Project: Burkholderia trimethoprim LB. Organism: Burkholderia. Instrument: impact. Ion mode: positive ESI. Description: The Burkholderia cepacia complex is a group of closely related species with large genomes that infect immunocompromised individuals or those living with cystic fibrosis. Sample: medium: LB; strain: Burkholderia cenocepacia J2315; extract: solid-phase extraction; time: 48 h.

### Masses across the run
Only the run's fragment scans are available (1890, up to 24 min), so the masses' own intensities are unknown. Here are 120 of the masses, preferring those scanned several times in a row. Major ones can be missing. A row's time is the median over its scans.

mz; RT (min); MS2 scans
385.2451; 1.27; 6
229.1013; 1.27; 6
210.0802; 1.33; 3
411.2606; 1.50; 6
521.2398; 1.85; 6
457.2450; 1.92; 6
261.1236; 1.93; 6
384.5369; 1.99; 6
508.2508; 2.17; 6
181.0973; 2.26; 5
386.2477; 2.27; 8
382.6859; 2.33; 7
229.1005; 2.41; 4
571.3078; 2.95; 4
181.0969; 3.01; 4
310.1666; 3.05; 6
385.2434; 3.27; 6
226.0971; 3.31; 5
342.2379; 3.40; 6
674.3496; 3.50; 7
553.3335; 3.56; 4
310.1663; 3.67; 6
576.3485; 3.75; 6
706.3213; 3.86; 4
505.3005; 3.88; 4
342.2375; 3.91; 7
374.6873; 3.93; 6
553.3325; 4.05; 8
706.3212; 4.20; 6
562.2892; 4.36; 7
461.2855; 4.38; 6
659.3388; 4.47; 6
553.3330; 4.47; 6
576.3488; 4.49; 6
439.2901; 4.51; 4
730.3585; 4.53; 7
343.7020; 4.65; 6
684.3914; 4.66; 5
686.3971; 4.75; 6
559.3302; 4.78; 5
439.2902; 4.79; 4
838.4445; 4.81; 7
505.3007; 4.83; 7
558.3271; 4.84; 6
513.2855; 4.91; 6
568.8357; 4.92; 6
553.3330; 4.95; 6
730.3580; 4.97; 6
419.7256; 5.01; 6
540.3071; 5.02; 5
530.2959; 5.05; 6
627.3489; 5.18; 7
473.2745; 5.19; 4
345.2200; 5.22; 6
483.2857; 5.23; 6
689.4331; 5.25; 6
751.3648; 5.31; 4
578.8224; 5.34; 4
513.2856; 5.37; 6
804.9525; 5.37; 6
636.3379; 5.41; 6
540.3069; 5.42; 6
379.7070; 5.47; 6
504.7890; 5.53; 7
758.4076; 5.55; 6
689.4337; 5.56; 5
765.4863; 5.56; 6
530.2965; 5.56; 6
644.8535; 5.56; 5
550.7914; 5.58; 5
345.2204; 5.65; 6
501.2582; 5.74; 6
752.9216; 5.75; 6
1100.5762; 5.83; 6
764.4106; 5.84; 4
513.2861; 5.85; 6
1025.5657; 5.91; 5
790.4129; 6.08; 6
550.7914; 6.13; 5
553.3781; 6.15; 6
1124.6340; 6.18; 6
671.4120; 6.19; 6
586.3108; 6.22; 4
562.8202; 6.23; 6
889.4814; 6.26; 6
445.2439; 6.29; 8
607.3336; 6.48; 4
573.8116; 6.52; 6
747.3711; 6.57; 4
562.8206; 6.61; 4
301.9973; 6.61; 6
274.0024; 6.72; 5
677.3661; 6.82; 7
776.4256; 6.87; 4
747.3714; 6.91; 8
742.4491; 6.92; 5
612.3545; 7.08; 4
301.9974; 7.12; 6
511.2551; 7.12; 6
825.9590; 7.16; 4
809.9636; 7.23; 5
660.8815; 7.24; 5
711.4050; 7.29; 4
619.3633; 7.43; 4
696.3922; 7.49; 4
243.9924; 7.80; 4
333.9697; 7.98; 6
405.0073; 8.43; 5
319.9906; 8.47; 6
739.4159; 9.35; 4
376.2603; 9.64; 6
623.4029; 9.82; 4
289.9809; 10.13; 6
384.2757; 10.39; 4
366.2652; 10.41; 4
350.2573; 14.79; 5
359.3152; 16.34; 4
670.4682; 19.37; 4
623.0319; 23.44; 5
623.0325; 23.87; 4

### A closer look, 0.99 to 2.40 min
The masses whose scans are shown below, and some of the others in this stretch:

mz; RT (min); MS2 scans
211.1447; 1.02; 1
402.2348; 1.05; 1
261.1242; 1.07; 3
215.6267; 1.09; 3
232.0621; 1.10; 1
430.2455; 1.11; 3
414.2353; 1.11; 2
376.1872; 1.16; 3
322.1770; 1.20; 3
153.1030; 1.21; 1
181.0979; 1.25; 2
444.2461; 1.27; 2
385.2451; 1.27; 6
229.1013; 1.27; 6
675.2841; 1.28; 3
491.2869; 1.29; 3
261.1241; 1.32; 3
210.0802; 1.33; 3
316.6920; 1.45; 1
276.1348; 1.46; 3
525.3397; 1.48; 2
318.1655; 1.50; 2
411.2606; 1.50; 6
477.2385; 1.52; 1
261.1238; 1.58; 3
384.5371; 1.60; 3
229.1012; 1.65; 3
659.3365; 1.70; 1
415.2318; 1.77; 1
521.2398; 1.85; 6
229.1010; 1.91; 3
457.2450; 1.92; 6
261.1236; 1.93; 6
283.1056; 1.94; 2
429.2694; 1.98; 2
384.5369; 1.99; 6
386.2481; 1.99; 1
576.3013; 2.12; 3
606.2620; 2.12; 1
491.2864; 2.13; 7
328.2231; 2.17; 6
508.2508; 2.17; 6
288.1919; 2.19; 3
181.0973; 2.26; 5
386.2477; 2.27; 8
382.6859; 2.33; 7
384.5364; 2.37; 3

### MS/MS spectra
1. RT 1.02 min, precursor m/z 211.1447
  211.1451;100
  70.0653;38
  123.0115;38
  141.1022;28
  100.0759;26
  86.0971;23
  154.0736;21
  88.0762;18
C11H19N2O2+; most likely C11H18N2O2 as [M+H]+. No structure assigned. Estimated probability 1.00. Class: Carboxylic acids and derivatives.
Peak formulas, by exact mass:
70.0653: C4H8N+
86.0971: C5H12N+
88.0762: C4H10NO+
100.0759: C5H10NO+
141.1022: C7H13N2O+
211.1451: C11H19N2O2+ precursor
Candidates for C11H18N2O2 [M+H]+, with the chance of each:
0.20 Cyclo(proline-leucine), CC(C)CC1NC(=O)C2CCCN2C1=O
0.80 not listed

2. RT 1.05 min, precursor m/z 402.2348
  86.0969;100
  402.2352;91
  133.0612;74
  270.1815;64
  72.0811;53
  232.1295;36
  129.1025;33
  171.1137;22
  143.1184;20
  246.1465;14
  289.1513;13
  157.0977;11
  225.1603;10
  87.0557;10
C17H32N5O6+; most likely C17H31N5O6 as [M+H]+. No structure assigned. Estimated probability 0.97. Class: Polypeptides.
Peak formulas, by exact mass:
72.0811: C4H10N+
86.0969: C5H12N+
87.0557: C3H7N2O+
129.1025: C6H13N2O+
133.0612: C4H9N2O3+
143.1184: C7H15N2O+
157.0977: C7H13N2O2+
171.1137: C8H15N2O2+
225.1603: C12H21N2O2+
232.1295: C9H18N3O4+
270.1815: C13H24N3O3+
289.1513: C11H21N4O5+
402.2352: C17H32N5O6+ precursor
Candidates for C17H31N5O6 [M+H]+, with the chance of each:
0.10 CCC(C)C(N)C(=O)NCC(=O)NC(C(=O)NC(CC(N)=O)C(=O)O)C(C)C (in silico)
0.06 CC(C)CC(N)C(=O)NCC(=O)NC(C(=O)NC(CC(N)=O)C(=O)O)C(C)C (in silico)
0.84 not listed

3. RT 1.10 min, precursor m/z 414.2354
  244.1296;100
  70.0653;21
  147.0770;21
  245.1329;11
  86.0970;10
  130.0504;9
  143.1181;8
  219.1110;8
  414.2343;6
C18H32N5O6+; most likely C18H31N5O6 as [M+H]+. No structure assigned. Estimated probability 0.98. Class: Polypeptides.
Peak formulas, by exact mass:
70.0653: C4H8N+
86.0970: C5H12N+
130.0504: C5H8NO3+
143.1181: C7H15N2O+
147.0770: C5H11N2O3+
244.1296: C10H18N3O4+
414.2343: C18H32N5O6+ precursor
Candidates for C18H31N5O6 [M+H]+, with the chance of each:
0.06 CC(C)CC(NC(=O)CN)C(=O)N1CCCC1C(=O)NC(CCC(N)=O)C(=O)O (in silico)
0.05 CCC(C)C(NC(=O)CN)C(=O)N1CCCC1C(=O)NC(CCC(N)=O)C(=O)O (in silico)
0.89 not listed

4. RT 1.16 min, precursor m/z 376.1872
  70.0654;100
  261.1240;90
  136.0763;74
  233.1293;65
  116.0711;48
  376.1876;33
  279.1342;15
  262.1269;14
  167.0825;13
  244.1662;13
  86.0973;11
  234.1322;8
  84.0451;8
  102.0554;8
C19H26N3O5+; most likely C19H25N3O5 as [M+H]+. No structure assigned. Estimated probability 0.98.
Peak formulas, by exact mass:
70.0654: C4H8N+
84.0451: C4H6NO+
86.0973: C5H12N+
102.0554: C4H8NO2+
116.0711: C5H10NO2+
136.0763: C8H10NO+
167.0825: C8H11N2O2+
233.1293: C13H17N2O2+
244.1662: C11H22N3O3+
261.1240: C14H17N2O3+
279.1342: C14H19N2O4+
376.1876: C19H26N3O5+ precursor
Candidates for C19H25N3O5 [M+H]+, with the chance of each:
0.46 Pro-Tyr-Pro, O=C(NC(Cc1ccc(O)cc1)C(=O)N1CCCC1C(=O)O)C1CCCN1
0.06 Tyr-Pro-Pro, NC(Cc1ccc(O)cc1)C(=O)N1CCCC1C(=O)N1CCCC1C(=O)O
0.48 not listed

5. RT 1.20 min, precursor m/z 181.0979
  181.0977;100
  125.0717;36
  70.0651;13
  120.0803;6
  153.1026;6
Ion formula C9H13N2O2+; adduct and structure open. May be an in-source fragment. Estimated probability 0.94.
Peak formulas, by exact mass:
70.0651: C4H8N+
120.0803: C8H10N+
125.0717: C6H9N2O+
153.1026: C8H13N2O+
181.0977: C9H13N2O2+ precursor

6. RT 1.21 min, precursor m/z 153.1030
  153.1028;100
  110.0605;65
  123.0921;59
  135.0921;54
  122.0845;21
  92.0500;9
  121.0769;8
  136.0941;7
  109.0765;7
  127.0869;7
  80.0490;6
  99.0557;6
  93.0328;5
C8H13N2O+; most likely C8H12N2O as [M+H]+. No structure assigned. This scan alone may not settle the call. Estimated probability 0.83.
Peak formulas, by exact mass:
80.0490: C5H6N+
92.0500: C6H6N+
93.0328: C6H5O+
99.0557: C4H7N2O+
109.0765: C6H9N2+
110.0605: C6H8NO+
121.0769: C7H9N2+
123.0921: C7H11N2+
127.0869: C6H11N2O+
135.0921: C8H11N2+
153.1028: C8H13N2O+ precursor

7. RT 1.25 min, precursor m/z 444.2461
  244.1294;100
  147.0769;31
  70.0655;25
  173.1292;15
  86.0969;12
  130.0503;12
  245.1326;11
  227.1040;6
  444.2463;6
C19H34N5O7+; most likely C19H33N5O7 as [M+H]+. No structure assigned. Estimated probability 0.97.
Peak formulas, by exact mass:
70.0655: C4H8N+
86.0969: C5H12N+
130.0503: C5H8NO3+
147.0769: C5H11N2O3+
173.1292: C8H17N2O2+
227.1040: C10H15N2O4+
244.1294: C10H18N3O4+
444.2463: C19H34N5O7+ precursor
Candidates for C19H33N5O7 [M+H]+, with the chance of each:
0.13 CCC(C)C(NC(=O)C(N)CO)C(=O)N1CCCC1C(=O)NC(CCC(N)=O)C(=O)O (in silico)
0.06 CC(C)CC(NC(=O)C(N)CO)C(=O)N1CCCC1C(=O)NC(CCC(N)=O)C(=O)O (in silico)
0.81 not listed

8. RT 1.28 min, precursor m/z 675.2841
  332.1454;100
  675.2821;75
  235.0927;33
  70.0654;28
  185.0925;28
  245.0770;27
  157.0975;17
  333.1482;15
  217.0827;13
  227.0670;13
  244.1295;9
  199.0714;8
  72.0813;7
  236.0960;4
Ion formula C27H43N6O14+; adduct and structure open. Estimated probability 0.99. Class: Polypeptides.
Peak formulas, by exact mass:
70.0654: C4H8N+
72.0813: C4H10N+
157.0975: C7H13N2O2+
185.0925: C8H13N2O3+
244.1295: C10H18N3O4+
675.2821: C27H43N6O14+ precursor

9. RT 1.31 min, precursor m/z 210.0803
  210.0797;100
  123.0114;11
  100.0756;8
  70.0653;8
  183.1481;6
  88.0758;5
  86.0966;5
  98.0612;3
C7H15NO4S, seen as [M+H]+; assigned to 3[N-Morpholino]propane sulfonic acid, O=S(=O)(O)CCCN1CCOCC1. Estimated probability 0.91. Class: Oxazinanes.
Peak formulas, by exact mass:
70.0653: C4H8N+
86.0966: C5H12N+
88.0758: C4H10NO+
98.0612: C5H8NO+
100.0756: C5H10NO+ methylene-morpholinium
123.0114: C3H7O3S+
210.0797: C7H16NO4S+ precursor
Candidates for C7H15NO4S [M+H]+, with the chance of each:
0.91 3[N-Morpholino]propane sulfonic acid, O=S(=O)(O)CCCN1CCOCC1
0.09 not listed

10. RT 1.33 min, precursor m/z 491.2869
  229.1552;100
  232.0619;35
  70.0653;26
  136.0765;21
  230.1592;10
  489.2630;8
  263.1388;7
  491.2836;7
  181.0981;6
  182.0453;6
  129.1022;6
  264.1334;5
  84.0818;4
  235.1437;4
C25H39N4O6+; most likely C25H38N4O6 as [M+H]+. No structure assigned. Estimated probability 0.97.
Peak formulas, by exact mass:
70.0653: C4H8N+
84.0818: C5H10N+
129.1022: C6H13N2O+
136.0765: C8H10NO+
181.0981: C9H13N2O2+
182.0453: C8H8NO4+
229.1552: C11H21N2O3+
232.0619: C12H10NO4+
235.1437: C13H19N2O2+
263.1388: C14H19N2O3+
264.1334: C13H18N3O3+
491.2836: C25H39N4O6+ precursor
Candidates for C25H38N4O6 [M+H]+, with the chance of each:
0.14 tyrosyl-l-valyl-l-prolyl-l-leucine, CC(C)CC(NC(=O)C1CCCN1C(=O)C(NC(=O)C(N)Cc1ccc(O)cc1)C(C)C)C(=O)O
0.04 CCC(C)C(NC(=O)C1CCCN1C(=O)C(NC(=O)C(N)Cc1ccc(O)cc1)C(C)C)C(=O)O (in silico)
0.82 not listed

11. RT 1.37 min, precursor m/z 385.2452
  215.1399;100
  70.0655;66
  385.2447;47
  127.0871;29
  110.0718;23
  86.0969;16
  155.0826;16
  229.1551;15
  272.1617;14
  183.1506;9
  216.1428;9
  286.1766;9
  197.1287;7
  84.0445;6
C18H33N4O5+; most likely C18H32N4O5 as [M+H]+. No structure assigned. Estimated probability 0.98. Class: Polypeptides.
Peak formulas, by exact mass:
70.0655: C4H8N+
84.0445: C4H6NO+
86.0969: C5H12N+
110.0718: C5H8N3+
127.0871: C6H11N2O+
155.0826: C7H11N2O2+
197.1287: C10H17N2O2+
215.1399: C10H19N2O3+
229.1551: C11H21N2O3+
272.1617: C12H22N3O4+
286.1766: C13H24N3O4+
385.2447: C18H33N4O5+ precursor

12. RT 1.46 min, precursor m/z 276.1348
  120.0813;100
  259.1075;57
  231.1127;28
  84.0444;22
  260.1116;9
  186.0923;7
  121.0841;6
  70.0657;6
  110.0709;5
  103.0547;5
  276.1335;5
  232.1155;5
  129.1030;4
Ion formula C14H18N3O3+; adduct and structure open. Estimated probability 1.00. Class: Carboxylic acids and derivatives.
Peak formulas, by exact mass:
70.0657: C4H8N+
84.0444: C4H6NO+
103.0547: C8H7+
110.0709: C5H8N3+
120.0813: C8H10N+
129.1030: C6H13N2O+
186.0923: C12H12NO+
231.1127: C13H15N2O2+
259.1075: C14H15N2O3+
276.1335: C14H18N3O3+ precursor

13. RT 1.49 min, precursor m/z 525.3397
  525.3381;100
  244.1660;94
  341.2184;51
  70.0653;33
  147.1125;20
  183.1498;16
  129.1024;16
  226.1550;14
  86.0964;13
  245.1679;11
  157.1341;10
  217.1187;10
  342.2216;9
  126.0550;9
C25H45N6O6+; most likely C25H44N6O6 as [M+H]+. No structure assigned. Estimated probability 0.99. Class: Polypeptides.
Peak formulas, by exact mass:
70.0653: C4H8N+
86.0964: C5H12N+
126.0550: C6H8NO2+
129.1024: C6H13N2O+
147.1125: C6H15N2O2+
157.1341: C8H17N2O+
226.1550: C11H20N3O2+
244.1660: C11H22N3O3+
525.3381: C25H45N6O6+ precursor
Candidates for C25H44N6O6 [M+H]+, with the chance of each:
0.12 CCC(C)C(NC(=O)C(C)N)C(=O)N1CCCC1C(=O)N1CCCC1C(=O)NC(CCCCN)C(=O)O (in silico)
0.07 CC(C)CC(NC(=O)C(C)N)C(=O)N1CCCC1C(=O)N1CCCC1C(=O)NC(CCCCN)C(=O)O (in silico)
0.81 not listed

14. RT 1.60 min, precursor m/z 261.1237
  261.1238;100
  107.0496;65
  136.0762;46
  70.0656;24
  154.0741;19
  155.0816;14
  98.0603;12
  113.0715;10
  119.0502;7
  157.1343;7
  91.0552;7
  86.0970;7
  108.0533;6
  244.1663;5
C14H16N2O3, seen as [M+H]+. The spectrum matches cyclo(tyrosyl-prolyl), O=C1C(Cc2ccc(O)cc2)N=C(O)C2CCCN12 (MSI level 2). Stereochemistry is not determined. (Carboxylic acids and derivatives).
Peak formulas, by exact mass:
70.0656: C4H8N+ pyrrolinium (proline/pyrrolidine immonium)
91.0552: C7H7+ benzyl/tropylium
98.0603: C5H8NO+
107.0496: C7H7O+ hydroxybenzyl
113.0715: C5H9N2O+
119.0502: C8H7O+
136.0762: C8H10NO+ tyrosine immonium
155.0816: C7H11N2O2+
261.1238: C14H17N2O3+ precursor

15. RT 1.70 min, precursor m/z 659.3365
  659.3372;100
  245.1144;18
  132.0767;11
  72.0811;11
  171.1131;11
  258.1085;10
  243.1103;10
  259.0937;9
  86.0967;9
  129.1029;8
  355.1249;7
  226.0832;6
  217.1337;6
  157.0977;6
C27H47N8O11+; most likely C27H46N8O11 as [M+H]+. No structure assigned. Estimated probability 0.76.
Peak formulas, by exact mass:
72.0811: C4H10N+
86.0967: C5H12N+
129.1029: C6H13N2O+
132.0767: C4H10N3O2+
157.0977: C7H13N2O2+
171.1131: C8H15N2O2+
217.1337: C13H17N2O+
659.3372: C27H47N8O11+ precursor

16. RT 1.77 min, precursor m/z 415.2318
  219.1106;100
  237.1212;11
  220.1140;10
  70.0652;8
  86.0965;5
Ion formula probably C20H32N4NaO4+. Estimated probability 0.80.
Peak formulas, by exact mass:
70.0652: C4H8N+
86.0965: C5H12N+

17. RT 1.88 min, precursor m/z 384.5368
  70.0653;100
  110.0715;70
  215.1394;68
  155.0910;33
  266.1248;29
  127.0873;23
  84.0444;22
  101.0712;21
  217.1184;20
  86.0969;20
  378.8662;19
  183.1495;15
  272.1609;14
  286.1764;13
Low-mass fragments fit 101.0712 C4H9N2O+, 86.0969 C5H12N+, 70.0653 C4H8N+. Possible markers: 86.0969 (leucine or isoleucine immonium), 70.0653 (proline immonium).

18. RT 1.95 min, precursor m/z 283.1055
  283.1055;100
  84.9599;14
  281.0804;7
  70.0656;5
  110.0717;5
Ion formula C14H16N2NaO3+; adduct and structure open. Another ion of the same compound would help confirm this.

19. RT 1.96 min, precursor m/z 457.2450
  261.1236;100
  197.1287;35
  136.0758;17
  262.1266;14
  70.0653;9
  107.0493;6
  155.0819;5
[M+H]+ of C24H32N4O5; a weak lead is Mabetailiamide, CC(C)C1NC(=O)C2CCCN2C(=O)C(Cc2ccc(O)cc2)NC(=O)C2CCCN2C1=O or something close to it. Estimated probability 0.60. Class: Carboxylic acids and derivatives.
Peak formulas, by exact mass:
70.0653: C4H8N+
107.0493: C7H7O+
136.0758: C8H10NO+
155.0819: C7H11N2O2+
197.1287: C10H17N2O2+
261.1236: C14H17N2O3+

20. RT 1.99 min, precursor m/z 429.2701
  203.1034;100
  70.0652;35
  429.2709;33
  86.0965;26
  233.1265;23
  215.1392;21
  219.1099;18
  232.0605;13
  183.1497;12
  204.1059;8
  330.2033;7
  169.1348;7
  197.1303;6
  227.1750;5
C20H37N4O6+; most likely C20H36N4O6 as [M+H]+. No structure assigned. Estimated probability 0.98. Class: Polypeptides.
Peak formulas, by exact mass:
70.0652: C4H8N+
86.0965: C5H12N+
169.1348: C9H17N2O+
197.1303: C10H17N2O2+
203.1034: C8H15N2O4+
215.1392: C10H19N2O3+
219.1099: C7H15N4O4+
227.1750: C12H23N2O2+
232.0605: C12H10NO4+
330.2033: C15H28N3O5+
429.2709: C20H37N4O6+ precursor
Candidates for C20H36N4O6 [M+H]+, with the chance of each:
0.05 CC(C)CC(N)C(=O)NC(CC(C)C)C(=O)N1CCCC1C(=O)NC(CO)C(=O)O (in silico)
0.05 CCC(C)C(NC(=O)C(N)CC(C)C)C(=O)N1CCCC1C(=O)NC(CO)C(=O)O (in silico)
0.03 CCC(C)C(N)C(=O)NC(C(=O)N1CCCC1C(=O)NC(CO)C(=O)O)C(C)CC (in silico)
0.87 not listed

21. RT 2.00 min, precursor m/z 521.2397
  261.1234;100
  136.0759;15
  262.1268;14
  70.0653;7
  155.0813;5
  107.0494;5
Ion formula C28H33N4O6+; adduct and structure open. Estimated probability 1.00. Class: Carboxylic acids and derivatives.
Peak formulas, by exact mass:
70.0653: C4H8N+
107.0494: C7H7O+
136.0759: C8H10NO+
155.0813: C7H11N2O2+
261.1234: C14H17N2O3+

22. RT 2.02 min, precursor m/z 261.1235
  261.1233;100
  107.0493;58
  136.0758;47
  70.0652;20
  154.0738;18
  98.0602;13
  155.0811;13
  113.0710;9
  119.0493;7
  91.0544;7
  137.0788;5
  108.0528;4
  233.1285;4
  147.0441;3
Putatively cyclo(tyrosyl-prolyl) (C14H16N2O3, [M+H]+): O=C1C(Cc2ccc(O)cc2)N=C(O)C2CCCN12. (Organic acids and derivatives / Carboxylic acids and derivatives).
Peak formulas, by exact mass:
70.0652: C4H8N+ pyrrolinium (proline/pyrrolidine immonium)
91.0544: C7H7+ benzyl/tropylium
98.0602: C5H8NO+
107.0493: C7H7O+ hydroxybenzyl
113.0710: C5H9N2O+
119.0493: C8H7O+
136.0758: C8H10NO+ tyrosine immonium
147.0441: C9H7O2+
155.0811: C7H11N2O2+
233.1285: C13H17N2O2+
261.1233: C14H17N2O3+ precursor

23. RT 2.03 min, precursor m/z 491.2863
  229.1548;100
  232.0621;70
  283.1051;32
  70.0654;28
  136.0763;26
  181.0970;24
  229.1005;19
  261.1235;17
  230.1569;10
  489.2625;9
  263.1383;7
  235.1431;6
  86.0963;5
C25H39N4O6+; most likely C25H38N4O6 as [M+H]+. No structure assigned. Estimated probability 0.96.
Peak formulas, by exact mass:
70.0654: C4H8N+
86.0963: C5H12N+
136.0763: C8H10NO+
181.0970: C9H13N2O2+
229.1005: C18H13+
229.1548: C11H21N2O3+
232.0621: C12H10NO4+
261.1235: C14H17N2O3+
283.1051: C11H15N4O5+
Candidates for C25H38N4O6 [M+H]+, with the chance of each:
0.14 tyrosyl-l-valyl-l-prolyl-l-leucine, CC(C)CC(NC(=O)C1CCCN1C(=O)C(NC(=O)C(N)Cc1ccc(O)cc1)C(C)C)C(=O)O
0.04 CCC(C)C(NC(=O)C1CCCN1C(=O)C(NC(=O)C(N)Cc1ccc(O)cc1)C(C)C)C(=O)O (in silico)
0.82 not listed

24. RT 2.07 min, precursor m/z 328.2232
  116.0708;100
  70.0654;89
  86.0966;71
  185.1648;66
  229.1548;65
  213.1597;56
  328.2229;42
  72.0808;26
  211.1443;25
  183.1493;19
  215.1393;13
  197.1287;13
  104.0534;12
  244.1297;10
C16H30N3O4+; most likely C16H29N3O4 as [M+H]+. No structure assigned. Estimated probability 1.00. Class: Carboxylic acids and derivatives.
Peak formulas, by exact mass:
70.0654: C4H8N+
72.0808: C4H10N+
86.0966: C5H12N+
116.0708: C5H10NO2+
185.1648: C10H21N2O+
197.1287: C10H17N2O2+
211.1443: C11H19N2O2+
213.1597: C11H21N2O2+
215.1393: C10H19N2O3+
229.1548: C11H21N2O3+
244.1297: C10H18N3O4+
328.2229: C16H30N3O4+ precursor
Candidates for C16H29N3O4 [M+H]+, with the chance of each:
0.10 Val-Leu-Pro, CC(C)CC(NC(=O)C(N)C(C)C)C(=O)N1CCCC1C(=O)O
0.04 Val-Ile-Pro, CCC(C)C(NC(=O)C(N)C(C)C)C(=O)N1CCCC1C(=O)O
0.86 not listed

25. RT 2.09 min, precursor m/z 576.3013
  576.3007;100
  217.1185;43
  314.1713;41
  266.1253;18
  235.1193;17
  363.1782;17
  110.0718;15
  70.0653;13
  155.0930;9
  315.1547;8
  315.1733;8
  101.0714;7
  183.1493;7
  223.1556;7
Low-mass fragments fit 101.0714 C4H9N2O+, 70.0653 C4H8N+. Possible markers: 70.0653 (proline immonium).

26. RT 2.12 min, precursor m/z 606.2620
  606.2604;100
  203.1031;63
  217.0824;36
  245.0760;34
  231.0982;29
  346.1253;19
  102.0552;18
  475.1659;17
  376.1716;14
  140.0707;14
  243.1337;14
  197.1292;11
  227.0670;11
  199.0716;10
C24H40N5O13+; most likely C24H39N5O13 as [M+H]+. No structure assigned. Estimated probability 0.95.
Peak formulas, by exact mass:
102.0552: C4H8NO2+
140.0707: C7H10NO2+
197.1292: C10H17N2O2+
199.0716: C8H11N2O4+
203.1031: C8H15N2O4+
217.0824: C8H13N2O5+
227.0670: C9H11N2O5+
231.0982: C9H15N2O5+
243.1337: C11H19N2O4+
475.1659: C18H27N4O11+
606.2604: C24H40N5O13+ precursor

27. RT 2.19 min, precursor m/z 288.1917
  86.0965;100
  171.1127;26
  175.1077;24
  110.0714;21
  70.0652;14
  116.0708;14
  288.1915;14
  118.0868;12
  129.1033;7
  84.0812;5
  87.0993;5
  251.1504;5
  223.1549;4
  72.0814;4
[M+H]+ of C13H25N3O4; a weak lead is Ile-Gly-Val, CCC(C)C(N)C(=O)NCC(=O)NC(C(=O)O)C(C)C or something close to it. Estimated probability 0.54. Class: Polypeptides.
Peak formulas, by exact mass:
70.0652: C4H8N+
72.0814: C4H10N+
84.0812: C5H10N+
86.0965: C5H12N+
110.0714: C5H8N3+
116.0708: C5H10NO2+
118.0868: C5H12NO2+
129.1033: C6H13N2O+
171.1127: C8H15N2O2+
175.1077: C7H15N2O3+
288.1915: C13H26N3O4+ precursor

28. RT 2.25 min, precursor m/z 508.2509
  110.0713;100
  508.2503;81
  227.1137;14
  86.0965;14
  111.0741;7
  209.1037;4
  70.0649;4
Ion formula C22H34N7O7+; adduct and structure open. Estimated probability 0.96. Class: Polypeptides.
Peak formulas, by exact mass:
70.0649: C4H8N+
86.0965: C5H12N+
110.0713: C5H8N3+
508.2503: C22H34N7O7+ precursor

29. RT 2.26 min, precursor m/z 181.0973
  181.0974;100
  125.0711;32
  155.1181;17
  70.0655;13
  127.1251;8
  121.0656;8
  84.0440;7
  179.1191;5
Ion formula C9H13N2O2+; adduct and structure open. Estimated probability 0.99.
Peak formulas, by exact mass:
70.0655: C4H8N+
84.0440: C4H6NO+
121.0656: C8H9O+
125.0711: C6H9N2O+
181.0974: C9H13N2O2+ precursor

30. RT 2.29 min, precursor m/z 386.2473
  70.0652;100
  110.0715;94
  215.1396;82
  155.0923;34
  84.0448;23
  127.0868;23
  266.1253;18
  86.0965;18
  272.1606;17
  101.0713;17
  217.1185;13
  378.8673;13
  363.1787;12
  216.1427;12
Ion formula probably C18H33N4O5+. The selected precursor is its M+1 isotope peak. Estimated probability 0.64.

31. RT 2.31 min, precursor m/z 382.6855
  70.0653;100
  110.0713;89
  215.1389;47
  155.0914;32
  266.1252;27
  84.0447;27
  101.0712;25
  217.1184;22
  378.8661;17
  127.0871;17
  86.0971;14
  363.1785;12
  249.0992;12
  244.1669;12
Low-mass fragments fit 101.0712 C4H9N2O+, 86.0971 C5H12N+, 70.0653 C4H8N+. Possible markers: 70.0653 (proline immonium).

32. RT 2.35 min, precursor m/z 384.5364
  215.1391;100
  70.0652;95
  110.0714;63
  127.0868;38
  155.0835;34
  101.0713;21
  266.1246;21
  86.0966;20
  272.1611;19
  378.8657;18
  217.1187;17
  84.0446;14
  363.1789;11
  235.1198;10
Low-mass fragments fit 101.0713 C4H9N2O+, 86.0966 C5H12N+, 70.0652 C4H8N+. Possible markers: 86.0966 (leucine or isoleucine immonium), 70.0652 (proline immonium).

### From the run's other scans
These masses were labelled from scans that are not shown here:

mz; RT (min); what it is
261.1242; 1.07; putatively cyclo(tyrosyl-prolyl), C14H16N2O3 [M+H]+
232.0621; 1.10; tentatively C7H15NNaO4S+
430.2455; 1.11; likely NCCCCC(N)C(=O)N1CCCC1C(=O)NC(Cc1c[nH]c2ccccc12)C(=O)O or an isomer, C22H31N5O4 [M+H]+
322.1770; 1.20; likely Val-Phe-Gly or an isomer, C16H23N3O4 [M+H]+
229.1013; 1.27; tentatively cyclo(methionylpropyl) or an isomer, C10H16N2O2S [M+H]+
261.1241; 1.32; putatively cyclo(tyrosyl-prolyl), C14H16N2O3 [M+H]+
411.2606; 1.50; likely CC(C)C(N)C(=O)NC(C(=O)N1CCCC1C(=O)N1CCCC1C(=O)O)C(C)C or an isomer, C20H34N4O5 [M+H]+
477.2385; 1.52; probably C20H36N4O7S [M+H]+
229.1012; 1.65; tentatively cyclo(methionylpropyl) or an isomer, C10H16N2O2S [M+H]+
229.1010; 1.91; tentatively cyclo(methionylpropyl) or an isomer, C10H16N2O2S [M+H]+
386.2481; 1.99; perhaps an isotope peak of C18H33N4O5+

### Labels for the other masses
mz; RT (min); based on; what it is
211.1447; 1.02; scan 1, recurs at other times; probably C11H18N2O2 [M+H]+ (perhaps background, or a peak's tail)
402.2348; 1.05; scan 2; probably C17H31N5O6 [M+H]+
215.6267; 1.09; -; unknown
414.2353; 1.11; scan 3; probably C18H31N5O6 [M+H]+
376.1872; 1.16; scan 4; probably C19H25N3O5 [M+H]+
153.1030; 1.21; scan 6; probably C8H12N2O [M+H]+
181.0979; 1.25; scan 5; C9H13N2O2+
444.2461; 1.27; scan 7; probably C19H33N5O7 [M+H]+
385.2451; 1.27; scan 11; probably C18H32N4O5 [M+H]+
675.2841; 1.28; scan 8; C27H43N6O14+
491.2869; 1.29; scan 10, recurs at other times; probably C25H38N4O6 [M+H]+ (perhaps background, or a peak's tail)
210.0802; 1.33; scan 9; 3[N-Morpholino]propane sulfonic acid, C7H15NO4S [M+H]+, usually a lab contaminant
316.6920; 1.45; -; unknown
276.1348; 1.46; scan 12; C14H18N3O3+
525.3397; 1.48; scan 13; probably C25H44N6O6 [M+H]+
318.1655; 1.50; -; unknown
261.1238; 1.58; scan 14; putatively cyclo(tyrosyl-prolyl), C14H16N2O3 [M+H]+
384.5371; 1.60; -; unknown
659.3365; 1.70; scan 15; probably C27H46N8O11 [M+H]+
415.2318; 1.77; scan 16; tentatively C20H32N4NaO4+
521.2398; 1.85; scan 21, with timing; probably [2M+H]+ of the molecule that gives 261.1236 (putatively cyclo(tyrosyl-prolyl))
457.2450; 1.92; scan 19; tentatively Mabetailiamide or an isomer, C24H32N4O5 [M+H]+
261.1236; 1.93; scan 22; putatively cyclo(tyrosyl-prolyl), C14H16N2O3 [M+H]+
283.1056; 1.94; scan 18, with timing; probably [M+Na]+ of the molecule that gives 261.1236 (putatively cyclo(tyrosyl-prolyl))
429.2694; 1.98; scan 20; probably C20H36N4O6 [M+H]+
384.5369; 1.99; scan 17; unknown
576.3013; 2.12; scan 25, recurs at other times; unknown (perhaps background, or a peak's tail)
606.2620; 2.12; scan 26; probably C24H39N5O13 [M+H]+
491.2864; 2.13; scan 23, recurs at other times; probably C25H38N4O6 [M+H]+ (perhaps background, or a peak's tail)
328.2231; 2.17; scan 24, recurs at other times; probably C16H29N3O4 [M+H]+ (perhaps background, or a peak's tail)
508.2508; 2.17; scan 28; C22H34N7O7+
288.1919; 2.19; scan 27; tentatively Ile-Gly-Val or an isomer, C13H25N3O4 [M+H]+
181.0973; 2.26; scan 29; C9H13N2O2+
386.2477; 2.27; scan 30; perhaps an isotope peak of C18H33N4O5+
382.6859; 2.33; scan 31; unknown
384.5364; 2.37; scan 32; unknown

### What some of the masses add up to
- At 1.93 min, 3 masses probably come from one molecule, putatively cyclo(tyrosyl-prolyl) (C14H16N2O3): 261.1236 [M+H]+, 283.1056 [M+Na]+ and 521.2398 [2M+H]+.